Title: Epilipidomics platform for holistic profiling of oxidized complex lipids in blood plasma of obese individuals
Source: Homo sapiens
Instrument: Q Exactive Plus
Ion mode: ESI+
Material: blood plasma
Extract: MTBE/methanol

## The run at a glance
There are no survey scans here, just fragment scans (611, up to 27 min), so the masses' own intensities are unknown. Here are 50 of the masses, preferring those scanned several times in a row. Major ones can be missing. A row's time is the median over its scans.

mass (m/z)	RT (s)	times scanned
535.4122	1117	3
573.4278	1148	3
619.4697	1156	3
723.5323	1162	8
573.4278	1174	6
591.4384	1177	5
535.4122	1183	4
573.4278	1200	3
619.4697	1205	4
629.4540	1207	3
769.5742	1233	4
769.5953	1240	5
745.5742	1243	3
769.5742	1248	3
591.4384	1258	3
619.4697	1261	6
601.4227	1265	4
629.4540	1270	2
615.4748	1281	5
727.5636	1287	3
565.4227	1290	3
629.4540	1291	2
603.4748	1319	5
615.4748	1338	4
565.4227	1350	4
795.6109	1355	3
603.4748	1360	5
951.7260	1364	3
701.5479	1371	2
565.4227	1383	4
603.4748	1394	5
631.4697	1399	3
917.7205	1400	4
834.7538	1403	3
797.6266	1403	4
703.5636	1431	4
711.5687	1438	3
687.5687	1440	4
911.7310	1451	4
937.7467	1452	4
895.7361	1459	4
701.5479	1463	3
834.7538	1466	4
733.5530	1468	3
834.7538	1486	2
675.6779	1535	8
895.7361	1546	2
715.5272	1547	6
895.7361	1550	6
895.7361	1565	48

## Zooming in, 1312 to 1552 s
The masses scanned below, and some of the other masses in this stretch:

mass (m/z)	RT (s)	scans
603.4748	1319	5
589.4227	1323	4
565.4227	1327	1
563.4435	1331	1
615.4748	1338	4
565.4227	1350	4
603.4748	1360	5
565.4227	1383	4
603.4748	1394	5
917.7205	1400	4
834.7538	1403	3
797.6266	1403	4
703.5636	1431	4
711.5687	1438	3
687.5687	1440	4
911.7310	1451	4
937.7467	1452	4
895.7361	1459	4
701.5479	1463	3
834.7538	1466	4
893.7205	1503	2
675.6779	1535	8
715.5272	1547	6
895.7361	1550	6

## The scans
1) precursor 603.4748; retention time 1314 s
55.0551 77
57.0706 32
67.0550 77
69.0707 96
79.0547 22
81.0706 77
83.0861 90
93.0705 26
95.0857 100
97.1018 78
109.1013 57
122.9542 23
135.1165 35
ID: Low-mass fragments fit 109.1013 C8H13+, 97.1018 C7H13+, 95.0857 C7H11+, 93.0705 C7H9+, 83.0861 C6H11+, 81.0706 C6H9+, 79.0547 C6H7+.

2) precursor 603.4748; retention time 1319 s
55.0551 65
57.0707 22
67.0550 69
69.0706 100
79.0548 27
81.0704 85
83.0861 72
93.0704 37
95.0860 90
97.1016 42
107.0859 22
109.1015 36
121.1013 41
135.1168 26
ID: Low-mass fragments fit 121.1013 C9H13+, 109.1015 C8H13+, 107.0859 C8H11+, 97.1016 C7H13+, 95.0860 C7H11+, 93.0704 C7H9+, 83.0861 C6H11+, 81.0704 C6H9+, 79.0548 C6H7+, 69.0706 C5H9+, 67.0550 C5H7+.

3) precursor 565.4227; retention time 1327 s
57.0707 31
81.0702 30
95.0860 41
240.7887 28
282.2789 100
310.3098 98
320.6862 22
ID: Low-mass fragments fit 95.0860 C7H11+, 81.0702 C6H9+.

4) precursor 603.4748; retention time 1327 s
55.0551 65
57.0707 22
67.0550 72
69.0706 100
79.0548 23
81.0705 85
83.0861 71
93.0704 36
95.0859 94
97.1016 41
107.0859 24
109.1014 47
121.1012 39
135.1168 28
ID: Low-mass fragments fit 121.1012 C9H13+, 109.1014 C8H13+, 107.0859 C8H11+, 97.1016 C7H13+, 95.0859 C7H11+, 93.0704 C7H9+, 83.0861 C6H11+, 81.0705 C6H9+, 79.0548 C6H7+, 69.0706 C5H9+.

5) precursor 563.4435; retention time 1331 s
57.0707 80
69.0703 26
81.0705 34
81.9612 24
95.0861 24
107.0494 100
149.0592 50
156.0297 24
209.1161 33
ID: Low-mass fragments fit 156.0297 C6H6NO4+, 107.0494 C7H7O+, 95.0861 C7H11+, 81.0705 C6H9+, 69.0703 C5H9+.

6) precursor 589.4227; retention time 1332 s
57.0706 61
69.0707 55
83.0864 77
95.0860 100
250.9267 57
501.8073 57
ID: Tentative composition C32H62O7P+. This scan alone may not settle the call.
Peaks:
  95.0860: C7H11+
  83.0864: C6H11+
  69.0707: C5H9+
  57.0706: C4H9+

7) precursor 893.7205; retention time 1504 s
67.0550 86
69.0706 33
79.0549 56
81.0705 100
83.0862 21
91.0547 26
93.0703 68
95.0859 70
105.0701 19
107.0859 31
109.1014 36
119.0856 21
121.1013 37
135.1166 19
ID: Tentative composition C55H98NaO7+. The call may need more than this one scan.
Peaks:
  135.1166: C10H15+
  121.1013: C9H13+
  119.0856: C9H11+
  109.1014: C8H13+
  107.0859: C8H11+
  105.0701: C8H9+
  95.0859: C7H11+
  93.0703: C7H9+
  91.0547: C7H7+
  83.0862: C6H11+
  81.0705: C6H9+
  79.0549: C6H7+
  69.0706: C5H9+
  67.0550: C5H7+

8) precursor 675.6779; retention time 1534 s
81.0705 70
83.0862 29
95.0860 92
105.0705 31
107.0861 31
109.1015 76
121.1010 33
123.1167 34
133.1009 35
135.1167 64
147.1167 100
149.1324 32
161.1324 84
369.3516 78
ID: Low-mass fragments fit 109.1015 C8H13+, 107.0861 C8H11+, 105.0705 C8H9+, 95.0860 C7H11+, 83.0862 C6H11+, 81.0705 C6H9+.

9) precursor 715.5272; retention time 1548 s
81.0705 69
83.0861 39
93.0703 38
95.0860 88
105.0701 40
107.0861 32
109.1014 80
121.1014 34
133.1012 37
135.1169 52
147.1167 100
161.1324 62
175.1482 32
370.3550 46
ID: Low-mass fragments fit 121.1014 C9H13+, 109.1014 C8H13+, 107.0861 C8H11+, 105.0701 C8H9+, 95.0860 C7H11+, 93.0703 C7H9+, 83.0861 C6H11+, 81.0705 C6H9+.

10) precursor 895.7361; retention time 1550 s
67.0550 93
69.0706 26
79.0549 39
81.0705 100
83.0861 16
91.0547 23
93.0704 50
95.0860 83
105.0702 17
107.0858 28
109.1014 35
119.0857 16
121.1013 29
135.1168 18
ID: Tentative composition C55H100NaO7+.
Peaks:
  135.1168: C10H15+
  121.1013: C9H13+
  119.0857: C9H11+
  109.1014: C8H13+
  107.0858: C8H11+
  105.0702: C8H9+
  95.0860: C7H11+
  93.0704: C7H9+
  91.0547: C7H7+
  83.0861: C6H11+
  81.0705: C6H9+
  79.0549: C6H7+
  69.0706: C5H9+
  67.0550: C5H7+

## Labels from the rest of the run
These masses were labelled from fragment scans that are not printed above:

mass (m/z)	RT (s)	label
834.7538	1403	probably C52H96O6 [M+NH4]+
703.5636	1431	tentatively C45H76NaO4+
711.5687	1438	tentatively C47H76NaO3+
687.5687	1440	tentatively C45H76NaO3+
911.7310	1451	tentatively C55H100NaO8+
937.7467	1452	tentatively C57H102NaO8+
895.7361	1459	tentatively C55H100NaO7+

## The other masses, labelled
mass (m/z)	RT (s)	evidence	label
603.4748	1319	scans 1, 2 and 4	no label
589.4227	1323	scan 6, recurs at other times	tentatively C32H62O7P+ (perhaps background, or a peak's tail)
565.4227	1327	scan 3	no label
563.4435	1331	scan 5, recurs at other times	no label (perhaps background, or a peak's tail)
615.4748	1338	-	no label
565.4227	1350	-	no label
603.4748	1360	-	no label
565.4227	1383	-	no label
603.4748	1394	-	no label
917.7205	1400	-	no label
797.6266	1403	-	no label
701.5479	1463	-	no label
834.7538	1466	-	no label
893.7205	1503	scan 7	tentatively C55H98NaO7+
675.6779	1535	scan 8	no label
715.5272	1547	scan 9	no label
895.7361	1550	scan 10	tentatively C55H100NaO7+